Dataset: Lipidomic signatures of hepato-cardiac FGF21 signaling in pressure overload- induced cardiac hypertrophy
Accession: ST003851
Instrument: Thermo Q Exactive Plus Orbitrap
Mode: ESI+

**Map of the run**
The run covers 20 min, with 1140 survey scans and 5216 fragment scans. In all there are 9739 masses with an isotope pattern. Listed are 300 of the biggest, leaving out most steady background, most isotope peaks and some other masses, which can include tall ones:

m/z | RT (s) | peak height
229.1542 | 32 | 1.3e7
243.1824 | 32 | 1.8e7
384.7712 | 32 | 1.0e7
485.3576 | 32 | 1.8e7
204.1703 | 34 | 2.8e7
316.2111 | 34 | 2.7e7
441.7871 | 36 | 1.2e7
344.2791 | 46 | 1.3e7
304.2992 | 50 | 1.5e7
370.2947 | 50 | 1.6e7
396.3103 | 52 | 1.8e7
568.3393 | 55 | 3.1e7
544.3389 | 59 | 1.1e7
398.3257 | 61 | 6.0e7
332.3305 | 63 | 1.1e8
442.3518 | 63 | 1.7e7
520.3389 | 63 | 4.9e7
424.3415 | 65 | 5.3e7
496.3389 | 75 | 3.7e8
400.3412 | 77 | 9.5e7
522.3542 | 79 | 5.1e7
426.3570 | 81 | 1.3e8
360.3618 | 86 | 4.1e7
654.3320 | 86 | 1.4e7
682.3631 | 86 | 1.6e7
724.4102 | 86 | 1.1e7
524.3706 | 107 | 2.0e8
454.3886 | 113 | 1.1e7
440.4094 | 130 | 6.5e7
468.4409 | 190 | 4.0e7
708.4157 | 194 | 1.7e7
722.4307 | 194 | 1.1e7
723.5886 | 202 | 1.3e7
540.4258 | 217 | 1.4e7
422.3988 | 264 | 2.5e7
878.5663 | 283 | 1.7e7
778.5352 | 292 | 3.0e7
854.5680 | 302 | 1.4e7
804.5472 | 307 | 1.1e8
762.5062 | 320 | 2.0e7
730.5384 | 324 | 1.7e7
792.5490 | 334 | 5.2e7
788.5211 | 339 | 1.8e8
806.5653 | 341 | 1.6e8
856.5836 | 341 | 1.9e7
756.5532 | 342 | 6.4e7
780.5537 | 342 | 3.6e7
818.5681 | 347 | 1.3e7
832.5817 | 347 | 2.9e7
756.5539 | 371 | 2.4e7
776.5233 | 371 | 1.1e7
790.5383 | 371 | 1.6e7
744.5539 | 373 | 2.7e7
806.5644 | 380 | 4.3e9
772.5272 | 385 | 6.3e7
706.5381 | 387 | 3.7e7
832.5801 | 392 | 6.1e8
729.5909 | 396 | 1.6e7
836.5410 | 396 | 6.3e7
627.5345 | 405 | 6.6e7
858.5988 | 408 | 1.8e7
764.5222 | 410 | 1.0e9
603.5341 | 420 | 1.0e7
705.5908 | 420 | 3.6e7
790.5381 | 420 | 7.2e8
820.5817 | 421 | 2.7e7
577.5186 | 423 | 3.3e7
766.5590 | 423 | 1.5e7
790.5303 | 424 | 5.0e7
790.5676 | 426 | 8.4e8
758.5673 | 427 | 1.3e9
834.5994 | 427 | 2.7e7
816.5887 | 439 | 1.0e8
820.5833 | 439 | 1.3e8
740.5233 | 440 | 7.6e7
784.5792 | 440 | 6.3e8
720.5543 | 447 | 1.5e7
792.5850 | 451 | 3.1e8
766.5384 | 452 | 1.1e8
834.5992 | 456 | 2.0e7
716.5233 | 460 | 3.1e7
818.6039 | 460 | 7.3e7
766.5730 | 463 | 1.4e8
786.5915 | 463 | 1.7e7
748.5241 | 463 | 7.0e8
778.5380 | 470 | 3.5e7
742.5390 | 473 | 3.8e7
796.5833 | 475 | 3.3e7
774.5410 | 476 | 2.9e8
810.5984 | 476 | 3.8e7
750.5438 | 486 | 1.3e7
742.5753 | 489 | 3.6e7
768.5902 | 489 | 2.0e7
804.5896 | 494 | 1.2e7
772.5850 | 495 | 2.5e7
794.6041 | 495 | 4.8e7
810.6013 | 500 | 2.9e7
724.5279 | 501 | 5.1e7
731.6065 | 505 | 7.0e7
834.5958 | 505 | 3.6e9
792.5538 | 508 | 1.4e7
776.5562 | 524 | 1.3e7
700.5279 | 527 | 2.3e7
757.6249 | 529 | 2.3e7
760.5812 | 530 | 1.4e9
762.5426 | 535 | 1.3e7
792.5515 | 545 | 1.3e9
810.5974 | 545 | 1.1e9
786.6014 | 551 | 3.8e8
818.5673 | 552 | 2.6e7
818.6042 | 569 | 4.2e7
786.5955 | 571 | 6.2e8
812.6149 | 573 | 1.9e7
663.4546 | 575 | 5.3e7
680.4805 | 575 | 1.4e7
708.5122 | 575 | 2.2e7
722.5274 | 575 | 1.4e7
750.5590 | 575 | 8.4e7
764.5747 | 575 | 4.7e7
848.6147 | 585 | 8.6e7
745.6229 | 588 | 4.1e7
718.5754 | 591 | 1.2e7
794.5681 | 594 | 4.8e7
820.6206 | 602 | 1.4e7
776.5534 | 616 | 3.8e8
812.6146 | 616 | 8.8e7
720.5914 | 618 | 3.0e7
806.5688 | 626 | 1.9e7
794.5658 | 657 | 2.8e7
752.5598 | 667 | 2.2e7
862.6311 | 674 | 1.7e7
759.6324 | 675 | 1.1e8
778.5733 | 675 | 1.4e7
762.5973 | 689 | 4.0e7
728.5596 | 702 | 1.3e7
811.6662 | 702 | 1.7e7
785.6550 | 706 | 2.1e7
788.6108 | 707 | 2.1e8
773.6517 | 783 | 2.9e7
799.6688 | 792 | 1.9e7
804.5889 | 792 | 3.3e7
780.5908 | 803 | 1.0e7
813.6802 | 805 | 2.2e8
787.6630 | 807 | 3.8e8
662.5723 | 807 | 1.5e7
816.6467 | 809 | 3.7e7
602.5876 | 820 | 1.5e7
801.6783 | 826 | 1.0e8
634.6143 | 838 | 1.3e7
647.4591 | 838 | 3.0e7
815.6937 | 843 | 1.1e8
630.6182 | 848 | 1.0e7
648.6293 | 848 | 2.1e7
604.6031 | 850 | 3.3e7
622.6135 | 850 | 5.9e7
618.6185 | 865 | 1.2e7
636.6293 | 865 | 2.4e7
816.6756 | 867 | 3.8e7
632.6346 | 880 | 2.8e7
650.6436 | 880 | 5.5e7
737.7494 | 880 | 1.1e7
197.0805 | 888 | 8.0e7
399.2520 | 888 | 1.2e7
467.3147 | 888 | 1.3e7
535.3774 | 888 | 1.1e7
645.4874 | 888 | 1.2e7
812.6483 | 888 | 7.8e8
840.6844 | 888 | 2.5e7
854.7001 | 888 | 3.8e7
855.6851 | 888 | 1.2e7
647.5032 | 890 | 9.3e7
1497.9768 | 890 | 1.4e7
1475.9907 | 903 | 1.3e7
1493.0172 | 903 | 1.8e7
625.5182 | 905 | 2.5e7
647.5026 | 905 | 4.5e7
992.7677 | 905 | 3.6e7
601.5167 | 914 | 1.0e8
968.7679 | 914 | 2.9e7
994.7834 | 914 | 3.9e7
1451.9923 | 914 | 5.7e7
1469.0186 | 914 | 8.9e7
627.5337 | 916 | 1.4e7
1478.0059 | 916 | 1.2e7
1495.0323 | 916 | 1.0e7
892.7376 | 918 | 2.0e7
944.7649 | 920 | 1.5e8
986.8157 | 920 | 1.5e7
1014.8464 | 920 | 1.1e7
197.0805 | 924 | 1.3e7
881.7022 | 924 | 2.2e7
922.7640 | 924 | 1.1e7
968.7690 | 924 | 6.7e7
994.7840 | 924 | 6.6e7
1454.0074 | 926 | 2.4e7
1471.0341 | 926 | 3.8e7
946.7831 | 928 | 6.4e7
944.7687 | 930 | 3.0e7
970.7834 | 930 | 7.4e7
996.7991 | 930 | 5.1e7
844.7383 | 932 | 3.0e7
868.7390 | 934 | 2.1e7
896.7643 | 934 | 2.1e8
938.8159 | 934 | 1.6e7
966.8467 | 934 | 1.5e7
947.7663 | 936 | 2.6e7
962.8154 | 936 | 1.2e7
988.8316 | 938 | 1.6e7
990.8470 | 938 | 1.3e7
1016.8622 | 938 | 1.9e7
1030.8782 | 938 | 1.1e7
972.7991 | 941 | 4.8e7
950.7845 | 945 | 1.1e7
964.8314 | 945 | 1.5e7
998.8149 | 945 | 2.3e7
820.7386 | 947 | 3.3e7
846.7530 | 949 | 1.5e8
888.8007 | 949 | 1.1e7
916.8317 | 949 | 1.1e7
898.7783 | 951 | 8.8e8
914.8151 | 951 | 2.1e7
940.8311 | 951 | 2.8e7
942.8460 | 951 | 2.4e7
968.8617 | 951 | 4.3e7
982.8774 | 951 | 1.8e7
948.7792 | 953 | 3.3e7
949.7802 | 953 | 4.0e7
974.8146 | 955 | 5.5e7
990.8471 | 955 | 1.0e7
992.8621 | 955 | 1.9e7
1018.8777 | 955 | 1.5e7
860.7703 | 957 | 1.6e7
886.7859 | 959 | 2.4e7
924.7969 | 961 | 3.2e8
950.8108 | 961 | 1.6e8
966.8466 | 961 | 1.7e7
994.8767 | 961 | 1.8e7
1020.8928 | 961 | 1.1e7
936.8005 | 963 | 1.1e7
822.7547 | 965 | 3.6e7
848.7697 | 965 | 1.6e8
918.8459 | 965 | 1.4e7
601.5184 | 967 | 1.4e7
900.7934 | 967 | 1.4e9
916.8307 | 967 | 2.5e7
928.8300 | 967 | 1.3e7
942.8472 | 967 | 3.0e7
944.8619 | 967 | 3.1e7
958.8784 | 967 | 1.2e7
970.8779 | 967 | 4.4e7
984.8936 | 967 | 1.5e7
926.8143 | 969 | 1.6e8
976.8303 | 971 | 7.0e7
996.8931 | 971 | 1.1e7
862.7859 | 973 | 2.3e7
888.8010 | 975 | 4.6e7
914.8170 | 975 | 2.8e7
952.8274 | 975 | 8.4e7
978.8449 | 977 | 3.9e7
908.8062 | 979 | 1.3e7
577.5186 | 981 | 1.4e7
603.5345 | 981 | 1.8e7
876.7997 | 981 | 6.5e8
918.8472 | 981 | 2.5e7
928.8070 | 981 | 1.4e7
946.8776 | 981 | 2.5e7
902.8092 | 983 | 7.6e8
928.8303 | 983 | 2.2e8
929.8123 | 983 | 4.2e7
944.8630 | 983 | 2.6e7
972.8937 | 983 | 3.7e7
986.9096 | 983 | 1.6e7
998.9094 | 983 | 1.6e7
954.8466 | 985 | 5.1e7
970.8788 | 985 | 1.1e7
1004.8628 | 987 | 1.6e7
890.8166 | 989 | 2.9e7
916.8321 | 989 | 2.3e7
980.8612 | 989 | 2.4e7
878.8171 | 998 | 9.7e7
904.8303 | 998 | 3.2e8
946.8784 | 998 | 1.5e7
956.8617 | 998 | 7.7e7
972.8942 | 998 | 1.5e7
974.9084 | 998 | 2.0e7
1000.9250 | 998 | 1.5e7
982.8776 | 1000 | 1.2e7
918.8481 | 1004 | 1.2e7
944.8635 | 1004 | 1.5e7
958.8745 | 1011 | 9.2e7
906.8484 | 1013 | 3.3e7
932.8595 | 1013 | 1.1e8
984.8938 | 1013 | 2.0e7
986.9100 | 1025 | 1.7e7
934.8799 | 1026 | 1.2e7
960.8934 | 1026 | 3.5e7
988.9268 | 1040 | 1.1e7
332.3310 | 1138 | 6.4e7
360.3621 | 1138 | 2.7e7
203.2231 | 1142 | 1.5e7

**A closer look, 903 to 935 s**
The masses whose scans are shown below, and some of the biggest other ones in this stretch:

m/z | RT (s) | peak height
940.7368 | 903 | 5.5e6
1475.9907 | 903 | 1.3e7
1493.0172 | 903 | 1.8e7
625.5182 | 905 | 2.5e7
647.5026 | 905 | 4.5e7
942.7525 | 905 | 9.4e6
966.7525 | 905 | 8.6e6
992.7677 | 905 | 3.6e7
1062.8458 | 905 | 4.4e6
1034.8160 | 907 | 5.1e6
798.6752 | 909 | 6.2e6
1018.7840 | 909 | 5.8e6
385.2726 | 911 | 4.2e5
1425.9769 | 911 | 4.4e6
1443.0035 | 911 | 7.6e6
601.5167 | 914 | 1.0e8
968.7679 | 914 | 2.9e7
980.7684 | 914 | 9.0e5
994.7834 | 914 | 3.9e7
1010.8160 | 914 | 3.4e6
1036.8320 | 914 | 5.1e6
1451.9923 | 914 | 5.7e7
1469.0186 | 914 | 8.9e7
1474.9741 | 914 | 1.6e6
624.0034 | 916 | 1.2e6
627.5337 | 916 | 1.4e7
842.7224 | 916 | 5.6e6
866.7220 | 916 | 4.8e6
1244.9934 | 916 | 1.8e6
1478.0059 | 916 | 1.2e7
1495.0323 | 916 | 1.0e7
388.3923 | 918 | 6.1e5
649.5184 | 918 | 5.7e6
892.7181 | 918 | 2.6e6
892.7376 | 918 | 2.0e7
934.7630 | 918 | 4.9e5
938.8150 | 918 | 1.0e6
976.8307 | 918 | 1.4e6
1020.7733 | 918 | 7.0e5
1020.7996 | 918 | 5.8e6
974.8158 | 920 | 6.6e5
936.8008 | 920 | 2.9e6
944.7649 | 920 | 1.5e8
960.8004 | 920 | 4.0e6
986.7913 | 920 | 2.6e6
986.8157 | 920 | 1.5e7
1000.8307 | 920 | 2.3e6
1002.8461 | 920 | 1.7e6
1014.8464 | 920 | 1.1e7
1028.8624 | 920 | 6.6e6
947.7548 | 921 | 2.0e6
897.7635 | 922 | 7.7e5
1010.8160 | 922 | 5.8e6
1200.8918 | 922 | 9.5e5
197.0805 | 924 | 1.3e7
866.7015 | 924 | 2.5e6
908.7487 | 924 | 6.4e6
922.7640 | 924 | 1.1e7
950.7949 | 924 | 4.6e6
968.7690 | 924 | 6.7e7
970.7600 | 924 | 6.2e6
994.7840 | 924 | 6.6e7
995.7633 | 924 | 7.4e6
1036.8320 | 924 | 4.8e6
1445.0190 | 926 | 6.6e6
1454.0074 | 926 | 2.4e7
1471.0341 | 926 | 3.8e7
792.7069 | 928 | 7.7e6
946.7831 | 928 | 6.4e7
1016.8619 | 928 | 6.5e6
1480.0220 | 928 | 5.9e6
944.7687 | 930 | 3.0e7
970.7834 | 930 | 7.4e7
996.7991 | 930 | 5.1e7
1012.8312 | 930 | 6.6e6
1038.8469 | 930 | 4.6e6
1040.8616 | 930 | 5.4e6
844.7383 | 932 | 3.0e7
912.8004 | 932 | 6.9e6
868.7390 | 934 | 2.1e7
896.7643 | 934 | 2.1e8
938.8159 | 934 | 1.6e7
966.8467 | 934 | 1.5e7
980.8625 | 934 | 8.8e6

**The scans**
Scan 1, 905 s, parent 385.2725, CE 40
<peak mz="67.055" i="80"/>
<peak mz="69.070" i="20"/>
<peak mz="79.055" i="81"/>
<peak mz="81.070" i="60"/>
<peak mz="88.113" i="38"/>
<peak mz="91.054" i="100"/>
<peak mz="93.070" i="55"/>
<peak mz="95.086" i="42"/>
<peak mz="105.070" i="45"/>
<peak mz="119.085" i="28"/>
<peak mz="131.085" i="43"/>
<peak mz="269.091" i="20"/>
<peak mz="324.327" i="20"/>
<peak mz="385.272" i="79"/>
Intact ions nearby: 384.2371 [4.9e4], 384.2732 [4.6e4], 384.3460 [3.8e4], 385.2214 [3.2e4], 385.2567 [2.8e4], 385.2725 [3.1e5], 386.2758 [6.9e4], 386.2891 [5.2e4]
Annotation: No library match. No formula scored well. Low-mass fragments fit 131.085 C10H11+, 119.085 C9H11+, 105.070 C8H9+, 95.086 C7H11+, 93.070 C7H9+, 91.054 C7H7+, 88.113 C5H14N+, 81.070 C6H9+, 79.055 C6H7+, 69.070 C5H9+, 67.055 C5H7+. Often a marker: 91.054 (benzyl or tropylium); isomers are possible.

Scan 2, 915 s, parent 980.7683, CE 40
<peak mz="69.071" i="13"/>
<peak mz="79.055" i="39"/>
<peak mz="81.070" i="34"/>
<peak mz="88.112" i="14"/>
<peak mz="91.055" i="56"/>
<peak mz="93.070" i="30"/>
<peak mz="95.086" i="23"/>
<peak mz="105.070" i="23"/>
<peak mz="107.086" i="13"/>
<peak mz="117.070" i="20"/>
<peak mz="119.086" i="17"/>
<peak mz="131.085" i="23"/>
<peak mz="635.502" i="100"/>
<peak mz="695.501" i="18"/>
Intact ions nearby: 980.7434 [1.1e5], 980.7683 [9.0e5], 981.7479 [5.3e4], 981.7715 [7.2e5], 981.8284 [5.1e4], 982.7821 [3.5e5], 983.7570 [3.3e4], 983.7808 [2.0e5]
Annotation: Composition C64H102NO6+; not identified further. Class: Glycerolipids.
Annotated peaks:
m/z 635.502 C42H67O4+
m/z 131.085 C10H11+
m/z 119.086 C9H11+
m/z 117.070 C9H9+
m/z 107.086 C8H11+
m/z 105.070 C8H9+
m/z 95.086 C7H11+
m/z 93.070 C7H9+
m/z 91.055 C7H7+
m/z 81.070 C6H9+
m/z 79.055 C6H7+
m/z 69.071 C5H9+

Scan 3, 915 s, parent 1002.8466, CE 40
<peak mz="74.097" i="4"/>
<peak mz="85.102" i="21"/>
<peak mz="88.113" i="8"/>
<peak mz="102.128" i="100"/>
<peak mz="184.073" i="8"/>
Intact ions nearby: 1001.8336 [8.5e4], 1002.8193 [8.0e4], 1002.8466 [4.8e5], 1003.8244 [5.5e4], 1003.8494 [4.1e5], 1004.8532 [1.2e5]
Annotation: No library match. No formula scored well. Low-mass fragments fit 102.128 C6H16N+, 88.113 C5H14N+, 85.102 C6H13+.

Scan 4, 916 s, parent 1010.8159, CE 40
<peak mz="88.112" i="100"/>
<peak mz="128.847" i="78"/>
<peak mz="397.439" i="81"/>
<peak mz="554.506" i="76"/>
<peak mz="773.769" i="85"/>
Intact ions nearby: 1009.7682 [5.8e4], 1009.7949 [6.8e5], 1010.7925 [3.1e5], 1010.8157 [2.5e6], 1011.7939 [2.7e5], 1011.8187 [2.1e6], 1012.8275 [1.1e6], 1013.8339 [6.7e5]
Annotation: Best ion formula, uncertain: C66H108NO6+.

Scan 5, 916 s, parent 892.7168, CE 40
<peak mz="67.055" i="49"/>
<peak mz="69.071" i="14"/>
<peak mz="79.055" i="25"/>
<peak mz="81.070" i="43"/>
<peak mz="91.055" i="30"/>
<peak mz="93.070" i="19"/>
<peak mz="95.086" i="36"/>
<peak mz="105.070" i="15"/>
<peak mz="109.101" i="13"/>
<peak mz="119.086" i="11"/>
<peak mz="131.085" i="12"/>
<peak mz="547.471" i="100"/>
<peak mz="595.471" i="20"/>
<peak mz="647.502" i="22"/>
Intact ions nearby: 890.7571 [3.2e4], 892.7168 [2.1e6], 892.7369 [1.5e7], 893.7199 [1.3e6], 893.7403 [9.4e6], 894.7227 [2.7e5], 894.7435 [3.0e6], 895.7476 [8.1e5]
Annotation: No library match. No formula scored well. Low-mass fragments fit 131.085 C10H11+, 119.086 C9H11+, 109.101 C8H13+, 105.070 C8H9+, 95.086 C7H11+, 93.070 C7H9+, 91.055 C7H7+, 81.070 C6H9+, 79.055 C6H7+, 69.071 C5H9+, 67.055 C5H7+. Often a marker: 91.055 (benzyl or tropylium); isomers are possible. The spectrum may be mixed.

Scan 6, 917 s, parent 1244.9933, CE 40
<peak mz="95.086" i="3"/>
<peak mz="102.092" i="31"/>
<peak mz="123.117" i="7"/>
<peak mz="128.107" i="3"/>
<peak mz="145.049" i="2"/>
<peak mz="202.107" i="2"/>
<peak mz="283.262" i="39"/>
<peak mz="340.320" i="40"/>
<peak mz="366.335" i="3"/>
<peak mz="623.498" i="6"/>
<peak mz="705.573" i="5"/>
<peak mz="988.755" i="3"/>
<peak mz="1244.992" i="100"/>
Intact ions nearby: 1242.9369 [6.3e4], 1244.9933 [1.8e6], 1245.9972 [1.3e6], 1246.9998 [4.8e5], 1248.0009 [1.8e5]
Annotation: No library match. No formula scored well. Low-mass fragments fit 123.117 C9H15+, 95.086 C7H11+.

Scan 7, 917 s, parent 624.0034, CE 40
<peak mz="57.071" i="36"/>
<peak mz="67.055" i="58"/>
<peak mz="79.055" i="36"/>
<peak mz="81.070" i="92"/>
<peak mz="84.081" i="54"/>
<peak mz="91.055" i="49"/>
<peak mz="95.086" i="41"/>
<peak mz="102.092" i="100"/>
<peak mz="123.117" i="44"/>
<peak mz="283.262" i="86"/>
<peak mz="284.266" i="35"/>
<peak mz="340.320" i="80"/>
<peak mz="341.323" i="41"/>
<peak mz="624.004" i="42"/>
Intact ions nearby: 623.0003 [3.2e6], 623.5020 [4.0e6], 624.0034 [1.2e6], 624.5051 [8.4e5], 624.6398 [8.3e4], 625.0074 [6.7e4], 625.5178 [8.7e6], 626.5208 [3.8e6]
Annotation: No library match. No formula scored well. Low-mass fragments fit 123.117 C9H15+, 95.086 C7H11+, 91.055 C7H7+, 84.081 C5H10N+, 81.070 C6H9+, 79.055 C6H7+, 67.055 C5H7+, 57.071 C4H9+. Often a marker: 91.055 (benzyl or tropylium), 84.081 (lysine or pipecolate immonium); isomers are possible.

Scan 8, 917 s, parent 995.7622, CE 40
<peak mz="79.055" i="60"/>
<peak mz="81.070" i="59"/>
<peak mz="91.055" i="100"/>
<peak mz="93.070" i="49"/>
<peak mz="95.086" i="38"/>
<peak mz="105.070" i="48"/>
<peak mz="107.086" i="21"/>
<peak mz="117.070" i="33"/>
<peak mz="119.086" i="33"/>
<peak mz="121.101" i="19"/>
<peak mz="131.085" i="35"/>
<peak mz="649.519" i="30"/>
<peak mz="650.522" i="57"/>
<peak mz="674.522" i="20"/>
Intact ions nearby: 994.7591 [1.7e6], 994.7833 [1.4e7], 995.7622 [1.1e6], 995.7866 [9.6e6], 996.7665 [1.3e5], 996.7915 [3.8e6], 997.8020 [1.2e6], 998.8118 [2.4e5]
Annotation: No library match. No formula scored well. Low-mass fragments fit 131.085 C10H11+, 121.101 C9H13+, 119.086 C9H11+, 117.070 C9H9+, 107.086 C8H11+, 105.070 C8H9+, 95.086 C7H11+, 93.070 C7H9+, 91.055 C7H7+, 81.070 C6H9+, 79.055 C6H7+. Often a marker: 91.055 (benzyl or tropylium); isomers are possible. The spectrum may be mixed.

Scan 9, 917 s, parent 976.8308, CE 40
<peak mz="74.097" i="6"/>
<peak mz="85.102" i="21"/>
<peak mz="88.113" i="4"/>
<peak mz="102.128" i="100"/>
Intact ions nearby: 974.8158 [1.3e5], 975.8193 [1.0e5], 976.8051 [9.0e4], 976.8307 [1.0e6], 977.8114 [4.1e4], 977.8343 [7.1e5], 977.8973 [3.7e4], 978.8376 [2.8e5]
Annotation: Best ion formula, uncertain: C63H110NO6+.
Annotated peaks:
m/z 85.102 C6H13+

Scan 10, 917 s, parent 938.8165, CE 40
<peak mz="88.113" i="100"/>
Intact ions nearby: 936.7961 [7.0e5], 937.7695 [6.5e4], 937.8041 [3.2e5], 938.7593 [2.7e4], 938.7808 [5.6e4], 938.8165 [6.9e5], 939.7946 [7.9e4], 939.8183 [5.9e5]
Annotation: Best ion formula, uncertain: C60H108NO6+. Class: Glycerolipids.

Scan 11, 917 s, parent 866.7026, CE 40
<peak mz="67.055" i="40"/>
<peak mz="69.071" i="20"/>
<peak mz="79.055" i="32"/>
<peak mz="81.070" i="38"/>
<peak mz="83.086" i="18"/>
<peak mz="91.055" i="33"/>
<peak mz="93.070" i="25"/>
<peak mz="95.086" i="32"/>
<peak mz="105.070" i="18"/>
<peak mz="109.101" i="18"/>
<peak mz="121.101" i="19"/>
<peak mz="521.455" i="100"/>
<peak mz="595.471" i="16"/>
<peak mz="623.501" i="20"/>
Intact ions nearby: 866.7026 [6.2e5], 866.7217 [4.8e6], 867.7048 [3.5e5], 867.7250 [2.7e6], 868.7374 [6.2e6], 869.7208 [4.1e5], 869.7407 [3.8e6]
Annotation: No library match. No formula scored well. Low-mass fragments fit 121.101 C9H13+, 109.101 C8H13+, 105.070 C8H9+, 95.086 C7H11+, 93.070 C7H9+, 91.055 C7H7+, 83.086 C6H11+, 81.070 C6H9+, 79.055 C6H7+, 69.071 C5H9+, 67.055 C5H7+. Often a marker: 91.055 (benzyl or tropylium); isomers are possible. The spectrum may be mixed.

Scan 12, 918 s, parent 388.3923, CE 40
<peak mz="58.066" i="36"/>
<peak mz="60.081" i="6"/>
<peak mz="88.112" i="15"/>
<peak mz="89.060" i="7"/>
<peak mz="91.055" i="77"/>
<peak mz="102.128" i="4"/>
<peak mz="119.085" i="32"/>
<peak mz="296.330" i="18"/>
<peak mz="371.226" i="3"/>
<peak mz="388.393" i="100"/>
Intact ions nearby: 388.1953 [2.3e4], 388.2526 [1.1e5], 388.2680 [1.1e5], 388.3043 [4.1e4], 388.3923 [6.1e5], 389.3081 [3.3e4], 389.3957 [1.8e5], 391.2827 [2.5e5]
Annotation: [M]+ of C27H50N; probably N-Benzyldimethylstearyl ammonium, CCCCCCCCCCCCCCCCCC[N+](C)(C)Cc1ccccc1 or a near isomer. Class: Benzene and substituted derivatives.
Annotated peaks:
m/z 388.393 C27H50N+ (precursor)
m/z 296.330 C20H42N+ loss of C7H8
m/z 119.085 C9H11+
m/z 102.128 C6H16N+
m/z 91.055 C7H7+
m/z 88.112 C5H14N+
m/z 60.081 C3H10N+
m/z 58.066 C3H8N+

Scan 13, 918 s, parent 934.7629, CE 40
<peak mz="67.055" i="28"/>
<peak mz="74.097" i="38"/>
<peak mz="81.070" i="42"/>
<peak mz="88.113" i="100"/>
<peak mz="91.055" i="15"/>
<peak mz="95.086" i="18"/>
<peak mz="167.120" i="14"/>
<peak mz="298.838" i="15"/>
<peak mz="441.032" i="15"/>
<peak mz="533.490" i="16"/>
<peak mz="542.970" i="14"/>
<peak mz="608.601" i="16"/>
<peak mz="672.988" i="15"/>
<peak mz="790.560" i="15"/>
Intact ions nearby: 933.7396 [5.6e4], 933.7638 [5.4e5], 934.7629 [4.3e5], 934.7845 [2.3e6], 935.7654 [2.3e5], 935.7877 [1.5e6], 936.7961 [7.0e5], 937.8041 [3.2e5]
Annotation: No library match. No formula scored well. Low-mass fragments fit 95.086 C7H11+, 91.055 C7H7+, 88.113 C5H14N+, 81.070 C6H9+, 74.097 C4H12N+, 67.055 C5H7+. Often a marker: 91.055 (benzyl or tropylium); isomers are possible. The spectrum may be mixed.

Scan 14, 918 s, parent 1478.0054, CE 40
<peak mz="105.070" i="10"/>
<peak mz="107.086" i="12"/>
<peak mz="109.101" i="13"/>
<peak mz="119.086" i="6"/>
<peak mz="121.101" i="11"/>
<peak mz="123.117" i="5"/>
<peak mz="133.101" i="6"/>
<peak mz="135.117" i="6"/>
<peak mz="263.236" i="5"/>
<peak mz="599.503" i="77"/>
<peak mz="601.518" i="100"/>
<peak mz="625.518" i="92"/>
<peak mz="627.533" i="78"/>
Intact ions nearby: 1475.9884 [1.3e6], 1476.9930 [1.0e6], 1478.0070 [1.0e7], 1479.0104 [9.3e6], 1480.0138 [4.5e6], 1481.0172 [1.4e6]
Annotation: Composition C83H147O17P2+; not identified further. Much of the strong signal is not assigned to this ion.

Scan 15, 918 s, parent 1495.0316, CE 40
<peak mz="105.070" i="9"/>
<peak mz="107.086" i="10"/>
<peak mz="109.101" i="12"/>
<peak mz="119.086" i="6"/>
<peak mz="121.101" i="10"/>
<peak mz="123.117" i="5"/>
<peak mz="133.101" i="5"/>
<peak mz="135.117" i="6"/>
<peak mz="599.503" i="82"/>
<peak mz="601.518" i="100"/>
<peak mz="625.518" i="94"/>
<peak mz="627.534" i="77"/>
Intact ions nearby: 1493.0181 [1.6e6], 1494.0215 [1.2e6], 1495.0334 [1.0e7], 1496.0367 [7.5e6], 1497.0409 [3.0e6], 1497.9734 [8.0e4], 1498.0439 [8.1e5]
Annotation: Best ion formula, uncertain: C83H150NO17P2+. Much of the strong signal is not assigned to this ion.

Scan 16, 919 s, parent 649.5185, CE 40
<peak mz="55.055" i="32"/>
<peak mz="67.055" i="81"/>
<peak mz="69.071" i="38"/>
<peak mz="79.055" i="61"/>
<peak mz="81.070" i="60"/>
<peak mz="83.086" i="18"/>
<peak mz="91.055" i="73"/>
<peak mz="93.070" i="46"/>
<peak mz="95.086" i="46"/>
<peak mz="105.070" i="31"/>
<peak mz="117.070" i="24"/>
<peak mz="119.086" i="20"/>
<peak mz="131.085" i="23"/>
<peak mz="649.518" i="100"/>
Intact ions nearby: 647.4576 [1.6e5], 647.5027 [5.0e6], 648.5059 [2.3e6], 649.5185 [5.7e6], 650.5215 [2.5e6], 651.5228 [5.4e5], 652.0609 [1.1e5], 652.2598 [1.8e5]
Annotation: C43H69O4+; most likely C43H70O5 as [M+H-H2O]+. No structure assigned. Class: Glycerolipids.
Annotated peaks:
m/z 649.518 C43H69O4+ (precursor)
m/z 131.085 C10H11+
m/z 119.086 C9H11+
m/z 117.070 C9H9+
m/z 105.070 C8H9+
m/z 95.086 C7H11+
m/z 93.070 C7H9+
m/z 91.055 C7H7+
m/z 83.086 C6H11+
m/z 81.070 C6H9+
m/z 79.055 C6H7+
m/z 69.071 C5H9+
m/z 67.055 C5H7+
m/z 55.055 C4H7+

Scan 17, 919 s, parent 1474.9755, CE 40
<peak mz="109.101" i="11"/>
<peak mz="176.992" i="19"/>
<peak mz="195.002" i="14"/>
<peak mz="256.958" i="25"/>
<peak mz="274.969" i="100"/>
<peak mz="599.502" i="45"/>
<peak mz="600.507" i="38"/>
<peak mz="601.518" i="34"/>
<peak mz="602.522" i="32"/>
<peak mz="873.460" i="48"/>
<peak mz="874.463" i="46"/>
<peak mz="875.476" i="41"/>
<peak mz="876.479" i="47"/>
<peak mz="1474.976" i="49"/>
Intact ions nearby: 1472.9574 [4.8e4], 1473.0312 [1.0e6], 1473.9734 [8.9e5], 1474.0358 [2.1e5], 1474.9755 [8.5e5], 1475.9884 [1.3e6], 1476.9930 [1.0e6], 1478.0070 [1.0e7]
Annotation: Composition C81H144NaO17P2+; not identified further. The selected precursor is its M+1 isotope peak.

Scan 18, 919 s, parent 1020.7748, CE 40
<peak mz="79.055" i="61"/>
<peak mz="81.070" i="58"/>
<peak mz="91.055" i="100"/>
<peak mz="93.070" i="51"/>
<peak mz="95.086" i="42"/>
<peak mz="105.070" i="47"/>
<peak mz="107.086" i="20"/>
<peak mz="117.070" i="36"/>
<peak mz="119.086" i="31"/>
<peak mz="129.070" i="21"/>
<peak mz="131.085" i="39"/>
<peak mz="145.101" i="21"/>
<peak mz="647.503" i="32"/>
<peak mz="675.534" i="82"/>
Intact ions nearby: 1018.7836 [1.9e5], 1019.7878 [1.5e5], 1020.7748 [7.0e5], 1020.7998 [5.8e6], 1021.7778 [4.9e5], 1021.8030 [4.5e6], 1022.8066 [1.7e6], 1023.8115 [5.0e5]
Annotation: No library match. No formula scored well. Low-mass fragments fit 145.101 C11H13+, 131.085 C10H11+, 129.070 C10H9+, 119.086 C9H11+, 117.070 C9H9+, 107.086 C8H11+, 105.070 C8H9+, 95.086 C7H11+, 93.070 C7H9+, 91.055 C7H7+, 81.070 C6H9+, 79.055 C6H7+. Often a marker: 91.055 (benzyl or tropylium); isomers are possible. The spectrum may be mixed.

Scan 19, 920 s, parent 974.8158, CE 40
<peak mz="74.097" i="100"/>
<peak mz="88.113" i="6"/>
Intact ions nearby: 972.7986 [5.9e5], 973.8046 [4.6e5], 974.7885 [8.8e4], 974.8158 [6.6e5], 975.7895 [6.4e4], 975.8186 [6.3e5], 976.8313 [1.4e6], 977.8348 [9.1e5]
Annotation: Best ion formula, uncertain: C63H108NO6+. Class: Glycerolipids.

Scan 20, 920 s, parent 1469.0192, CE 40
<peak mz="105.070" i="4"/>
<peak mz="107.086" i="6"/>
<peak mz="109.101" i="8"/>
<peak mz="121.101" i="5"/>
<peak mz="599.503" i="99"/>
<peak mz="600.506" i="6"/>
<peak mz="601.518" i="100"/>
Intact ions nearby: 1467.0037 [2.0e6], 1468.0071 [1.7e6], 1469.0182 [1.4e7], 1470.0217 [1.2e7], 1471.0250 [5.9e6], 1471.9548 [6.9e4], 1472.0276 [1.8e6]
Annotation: Composition C81H148NO17P2+; not identified further. Much of the strong signal is not assigned to this ion.

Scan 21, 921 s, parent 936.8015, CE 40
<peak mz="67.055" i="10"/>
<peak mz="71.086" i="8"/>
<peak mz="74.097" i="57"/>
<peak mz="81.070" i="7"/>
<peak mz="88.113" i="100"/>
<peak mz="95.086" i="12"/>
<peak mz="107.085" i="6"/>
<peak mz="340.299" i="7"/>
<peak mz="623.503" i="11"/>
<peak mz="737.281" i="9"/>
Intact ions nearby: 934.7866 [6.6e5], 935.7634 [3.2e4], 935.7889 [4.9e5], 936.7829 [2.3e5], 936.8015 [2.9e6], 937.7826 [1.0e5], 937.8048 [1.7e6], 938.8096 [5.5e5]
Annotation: Composition C60H106NO6+; not identified further.
Annotated peaks:
m/z 623.503 C41H67O4+
m/z 107.085 C8H11+
m/z 95.086 C7H11+
m/z 81.070 C6H9+
m/z 71.086 C5H11+
m/z 67.055 C5H7+

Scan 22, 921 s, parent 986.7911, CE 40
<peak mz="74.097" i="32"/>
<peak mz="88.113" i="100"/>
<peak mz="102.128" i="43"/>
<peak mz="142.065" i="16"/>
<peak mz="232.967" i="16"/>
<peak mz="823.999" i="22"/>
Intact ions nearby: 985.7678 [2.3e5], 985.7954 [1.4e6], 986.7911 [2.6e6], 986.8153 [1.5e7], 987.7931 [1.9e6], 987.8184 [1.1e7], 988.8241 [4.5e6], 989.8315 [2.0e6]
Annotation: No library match. No formula scored well. Low-mass fragments fit 102.128 C6H16N+, 88.113 C5H14N+, 74.097 C4H12N+. The spectrum may be mixed.

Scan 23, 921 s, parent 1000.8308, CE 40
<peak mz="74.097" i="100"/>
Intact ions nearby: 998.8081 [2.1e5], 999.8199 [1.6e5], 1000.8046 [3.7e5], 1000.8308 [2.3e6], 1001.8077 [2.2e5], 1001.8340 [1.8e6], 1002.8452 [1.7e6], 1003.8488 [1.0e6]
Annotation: Best ion formula, uncertain: C65H110NO6+. A better scan would help confirm this.

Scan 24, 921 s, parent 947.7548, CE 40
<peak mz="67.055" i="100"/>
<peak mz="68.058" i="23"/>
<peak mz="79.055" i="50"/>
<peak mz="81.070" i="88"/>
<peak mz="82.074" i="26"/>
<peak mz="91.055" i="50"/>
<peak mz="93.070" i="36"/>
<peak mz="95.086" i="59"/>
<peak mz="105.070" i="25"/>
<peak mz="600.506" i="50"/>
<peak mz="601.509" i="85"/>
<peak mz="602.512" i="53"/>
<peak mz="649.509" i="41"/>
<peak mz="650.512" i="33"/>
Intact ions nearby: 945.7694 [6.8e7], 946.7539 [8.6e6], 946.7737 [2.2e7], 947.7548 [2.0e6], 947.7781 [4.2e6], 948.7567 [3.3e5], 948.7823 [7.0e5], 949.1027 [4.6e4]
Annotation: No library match. No formula scored well. Low-mass fragments fit 105.070 C8H9+, 95.086 C7H11+, 93.070 C7H9+, 91.055 C7H7+, 81.070 C6H9+, 79.055 C6H7+, 67.055 C5H7+. Often a marker: 91.055 (benzyl or tropylium); isomers are possible. The spectrum may be mixed.

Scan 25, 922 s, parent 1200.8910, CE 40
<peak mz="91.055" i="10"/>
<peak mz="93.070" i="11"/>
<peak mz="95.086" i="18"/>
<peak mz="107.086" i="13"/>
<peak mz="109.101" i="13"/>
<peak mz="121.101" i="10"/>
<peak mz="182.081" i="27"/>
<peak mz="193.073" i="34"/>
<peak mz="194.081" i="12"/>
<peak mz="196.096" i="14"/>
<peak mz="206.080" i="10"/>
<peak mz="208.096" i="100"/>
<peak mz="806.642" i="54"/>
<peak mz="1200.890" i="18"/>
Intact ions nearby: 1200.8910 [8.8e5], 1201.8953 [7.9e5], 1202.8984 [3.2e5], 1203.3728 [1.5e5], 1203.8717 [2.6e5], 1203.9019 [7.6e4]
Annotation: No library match. No formula scored well. Low-mass fragments fit 121.101 C9H13+, 109.101 C8H13+, 107.086 C8H11+, 95.086 C7H11+, 93.070 C7H9+, 91.055 C7H7+.

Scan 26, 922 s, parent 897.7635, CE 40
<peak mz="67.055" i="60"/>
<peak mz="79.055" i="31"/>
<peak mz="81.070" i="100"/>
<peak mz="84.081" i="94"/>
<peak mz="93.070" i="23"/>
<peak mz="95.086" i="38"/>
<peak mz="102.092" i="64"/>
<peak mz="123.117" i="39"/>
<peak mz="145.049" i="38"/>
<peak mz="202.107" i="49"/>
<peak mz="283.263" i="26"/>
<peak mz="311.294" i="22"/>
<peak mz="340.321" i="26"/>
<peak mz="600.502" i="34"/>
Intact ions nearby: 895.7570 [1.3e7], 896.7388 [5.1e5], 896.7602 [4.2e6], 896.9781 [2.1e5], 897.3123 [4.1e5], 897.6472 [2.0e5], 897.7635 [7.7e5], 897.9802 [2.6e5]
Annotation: Composition C56H101N2O6+; not identified further. Another ion of the same compound would help confirm this.
Annotated peaks:
m/z 600.502 C38H66NO4+
m/z 340.321 C21H42NO2+
m/z 311.294 C20H39O2+
m/z 283.263 C18H35O2+
m/z 202.107 C9H16NO4+
m/z 145.049 C6H9O4+
m/z 123.117 C9H15+
m/z 102.092 C5H12NO+
m/z 95.086 C7H11+
m/z 93.070 C7H9+
m/z 84.081 C5H10N+
m/z 81.070 C6H9+
m/z 79.055 C6H7+
m/z 67.055 C5H7+

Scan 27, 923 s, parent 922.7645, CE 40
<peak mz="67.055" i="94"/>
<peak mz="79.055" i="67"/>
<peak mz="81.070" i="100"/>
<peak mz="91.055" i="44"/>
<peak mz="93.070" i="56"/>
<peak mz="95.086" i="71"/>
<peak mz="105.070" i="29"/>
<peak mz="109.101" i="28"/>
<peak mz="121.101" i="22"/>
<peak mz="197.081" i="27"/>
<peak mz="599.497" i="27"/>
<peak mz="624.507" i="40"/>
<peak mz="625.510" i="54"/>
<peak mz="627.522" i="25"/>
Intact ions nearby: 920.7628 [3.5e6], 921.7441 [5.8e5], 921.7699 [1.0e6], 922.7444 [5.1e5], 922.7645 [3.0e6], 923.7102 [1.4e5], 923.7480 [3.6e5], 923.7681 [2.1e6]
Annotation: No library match. No formula scored well. Low-mass fragments fit 121.101 C9H13+, 109.101 C8H13+, 105.070 C8H9+, 95.086 C7H11+, 93.070 C7H9+, 91.055 C7H7+, 81.070 C6H9+, 79.055 C6H7+, 67.055 C5H7+. Often a marker: 91.055 (benzyl or tropylium); isomers are possible.

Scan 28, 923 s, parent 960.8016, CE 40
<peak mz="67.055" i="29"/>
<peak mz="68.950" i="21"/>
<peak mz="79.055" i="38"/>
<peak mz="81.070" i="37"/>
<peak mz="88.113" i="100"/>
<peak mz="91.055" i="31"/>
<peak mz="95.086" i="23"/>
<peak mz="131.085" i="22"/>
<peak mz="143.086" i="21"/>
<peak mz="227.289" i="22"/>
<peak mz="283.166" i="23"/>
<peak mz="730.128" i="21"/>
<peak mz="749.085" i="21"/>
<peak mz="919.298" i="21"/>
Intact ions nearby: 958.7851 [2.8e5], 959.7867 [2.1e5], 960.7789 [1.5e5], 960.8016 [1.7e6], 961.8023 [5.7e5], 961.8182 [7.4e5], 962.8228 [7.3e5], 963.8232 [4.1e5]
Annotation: Best ion formula, uncertain: C62H106NO6+.
Annotated peaks:
m/z 143.086 C11H11+
m/z 131.085 C10H11+
m/z 95.086 C7H11+
m/z 91.055 C7H7+
m/z 81.070 C6H9+
m/z 79.055 C6H7+
m/z 67.055 C5H7+

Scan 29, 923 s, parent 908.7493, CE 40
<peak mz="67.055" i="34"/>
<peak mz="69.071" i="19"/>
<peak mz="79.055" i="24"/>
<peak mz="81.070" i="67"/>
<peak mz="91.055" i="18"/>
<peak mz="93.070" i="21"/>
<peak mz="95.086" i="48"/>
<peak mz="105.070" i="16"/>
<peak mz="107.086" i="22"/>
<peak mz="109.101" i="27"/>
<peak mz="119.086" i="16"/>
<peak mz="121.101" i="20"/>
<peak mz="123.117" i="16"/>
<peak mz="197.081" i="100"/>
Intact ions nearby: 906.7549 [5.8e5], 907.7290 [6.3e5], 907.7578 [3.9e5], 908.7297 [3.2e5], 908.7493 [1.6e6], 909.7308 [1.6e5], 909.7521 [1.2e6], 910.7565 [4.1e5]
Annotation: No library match. No formula scored well. Low-mass fragments fit 123.117 C9H15+, 121.101 C9H13+, 119.086 C9H11+, 109.101 C8H13+, 107.086 C8H11+, 105.070 C8H9+, 95.086 C7H11+, 93.070 C7H9+, 91.055 C7H7+, 81.070 C6H9+, 79.055 C6H7+, 69.071 C5H9+, 67.055 C5H7+. Often a marker: 91.055 (benzyl or tropylium); isomers are possible.

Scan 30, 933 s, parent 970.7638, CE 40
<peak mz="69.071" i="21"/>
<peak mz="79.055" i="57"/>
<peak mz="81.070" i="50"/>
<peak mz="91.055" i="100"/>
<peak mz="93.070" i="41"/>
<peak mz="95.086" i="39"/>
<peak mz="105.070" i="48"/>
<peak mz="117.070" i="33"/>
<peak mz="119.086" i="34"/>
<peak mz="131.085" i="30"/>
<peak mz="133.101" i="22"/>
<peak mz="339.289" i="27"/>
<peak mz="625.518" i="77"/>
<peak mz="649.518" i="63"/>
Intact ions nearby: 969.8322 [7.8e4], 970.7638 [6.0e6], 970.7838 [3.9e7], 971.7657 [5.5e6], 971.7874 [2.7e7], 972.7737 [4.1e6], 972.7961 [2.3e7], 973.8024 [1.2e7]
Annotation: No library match. No formula scored well. Low-mass fragments fit 133.101 C10H13+, 131.085 C10H11+, 119.086 C9H11+, 117.070 C9H9+, 105.070 C8H9+, 95.086 C7H11+, 93.070 C7H9+, 91.055 C7H7+, 81.070 C6H9+, 79.055 C6H7+, 69.071 C5H9+. Often a marker: 91.055 (benzyl or tropylium); isomers are possible. The spectrum may be mixed.

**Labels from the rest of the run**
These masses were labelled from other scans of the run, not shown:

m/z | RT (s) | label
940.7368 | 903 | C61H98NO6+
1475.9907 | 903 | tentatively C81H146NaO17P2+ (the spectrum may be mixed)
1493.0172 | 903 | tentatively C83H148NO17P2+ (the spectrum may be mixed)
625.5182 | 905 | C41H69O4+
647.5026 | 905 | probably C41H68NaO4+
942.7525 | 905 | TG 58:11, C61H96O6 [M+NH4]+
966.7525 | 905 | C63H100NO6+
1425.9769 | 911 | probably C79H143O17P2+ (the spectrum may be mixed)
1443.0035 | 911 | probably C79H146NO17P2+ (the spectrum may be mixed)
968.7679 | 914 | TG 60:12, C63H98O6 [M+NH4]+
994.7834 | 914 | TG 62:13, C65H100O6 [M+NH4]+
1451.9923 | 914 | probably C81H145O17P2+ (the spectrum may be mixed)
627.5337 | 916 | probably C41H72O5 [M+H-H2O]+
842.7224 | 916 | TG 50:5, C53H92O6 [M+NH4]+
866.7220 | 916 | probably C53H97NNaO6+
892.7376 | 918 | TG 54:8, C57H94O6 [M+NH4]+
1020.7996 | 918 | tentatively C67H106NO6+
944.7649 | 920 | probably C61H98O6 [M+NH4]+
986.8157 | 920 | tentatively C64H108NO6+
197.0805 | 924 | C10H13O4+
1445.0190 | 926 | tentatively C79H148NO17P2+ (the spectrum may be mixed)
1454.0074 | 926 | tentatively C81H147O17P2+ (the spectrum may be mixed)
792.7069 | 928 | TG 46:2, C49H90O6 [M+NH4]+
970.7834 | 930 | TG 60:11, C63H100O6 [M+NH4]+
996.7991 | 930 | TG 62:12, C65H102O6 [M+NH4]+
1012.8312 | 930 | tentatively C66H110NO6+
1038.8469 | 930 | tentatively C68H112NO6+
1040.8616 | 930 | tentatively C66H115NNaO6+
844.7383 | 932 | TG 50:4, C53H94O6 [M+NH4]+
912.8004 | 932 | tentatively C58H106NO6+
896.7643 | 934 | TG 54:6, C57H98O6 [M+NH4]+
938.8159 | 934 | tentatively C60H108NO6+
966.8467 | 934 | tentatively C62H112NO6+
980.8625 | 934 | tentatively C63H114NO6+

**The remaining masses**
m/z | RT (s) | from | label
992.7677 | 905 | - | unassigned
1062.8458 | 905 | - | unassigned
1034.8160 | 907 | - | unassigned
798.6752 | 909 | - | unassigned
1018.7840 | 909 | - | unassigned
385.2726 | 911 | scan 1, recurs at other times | unassigned (perhaps background, or a peak's tail)
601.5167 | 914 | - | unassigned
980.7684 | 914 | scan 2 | C64H102NO6+
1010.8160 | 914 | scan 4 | tentatively C66H108NO6+
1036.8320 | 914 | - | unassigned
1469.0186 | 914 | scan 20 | probably C81H148NO17P2+ (the spectrum may be mixed)
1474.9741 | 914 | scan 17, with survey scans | probably an isotope peak of 1473.9724
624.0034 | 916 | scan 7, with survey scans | probably an isotope peak of 623.0003
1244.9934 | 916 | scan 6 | unassigned
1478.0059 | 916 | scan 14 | probably C83H147O17P2+ (the spectrum may be mixed)
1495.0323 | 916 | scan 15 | tentatively C83H150NO17P2+ (the spectrum may be mixed)
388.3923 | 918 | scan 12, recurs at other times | likely N-Benzyldimethylstearyl ammonium or an isomer, C27H50N [M]+, usually a lab contaminant (perhaps background, or a peak's tail)
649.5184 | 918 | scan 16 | probably C43H70O5 [M+H-H2O]+
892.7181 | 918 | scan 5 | unassigned
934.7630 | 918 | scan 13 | unassigned
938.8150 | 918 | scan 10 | tentatively C60H108NO6+
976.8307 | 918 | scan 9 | tentatively C63H110NO6+
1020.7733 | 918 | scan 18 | unassigned
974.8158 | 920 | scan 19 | tentatively C63H108NO6+
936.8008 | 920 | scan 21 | C60H106NO6+
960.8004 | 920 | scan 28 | tentatively C62H106NO6+
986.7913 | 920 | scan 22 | unassigned
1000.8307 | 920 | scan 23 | tentatively C65H110NO6+
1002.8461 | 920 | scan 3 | unassigned
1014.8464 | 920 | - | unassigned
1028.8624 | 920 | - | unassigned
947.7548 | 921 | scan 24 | unassigned
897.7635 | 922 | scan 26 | probably C56H101N2O6+
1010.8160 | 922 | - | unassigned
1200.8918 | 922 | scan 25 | unassigned
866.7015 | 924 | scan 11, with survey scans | probably an isotope peak of 863.6911
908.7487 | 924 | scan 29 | unassigned
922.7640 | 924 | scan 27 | unassigned
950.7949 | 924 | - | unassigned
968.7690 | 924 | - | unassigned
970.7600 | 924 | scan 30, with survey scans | probably an isotope peak of 968.7690
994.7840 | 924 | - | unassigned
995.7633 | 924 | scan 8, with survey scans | probably an isotope peak of 994.7609
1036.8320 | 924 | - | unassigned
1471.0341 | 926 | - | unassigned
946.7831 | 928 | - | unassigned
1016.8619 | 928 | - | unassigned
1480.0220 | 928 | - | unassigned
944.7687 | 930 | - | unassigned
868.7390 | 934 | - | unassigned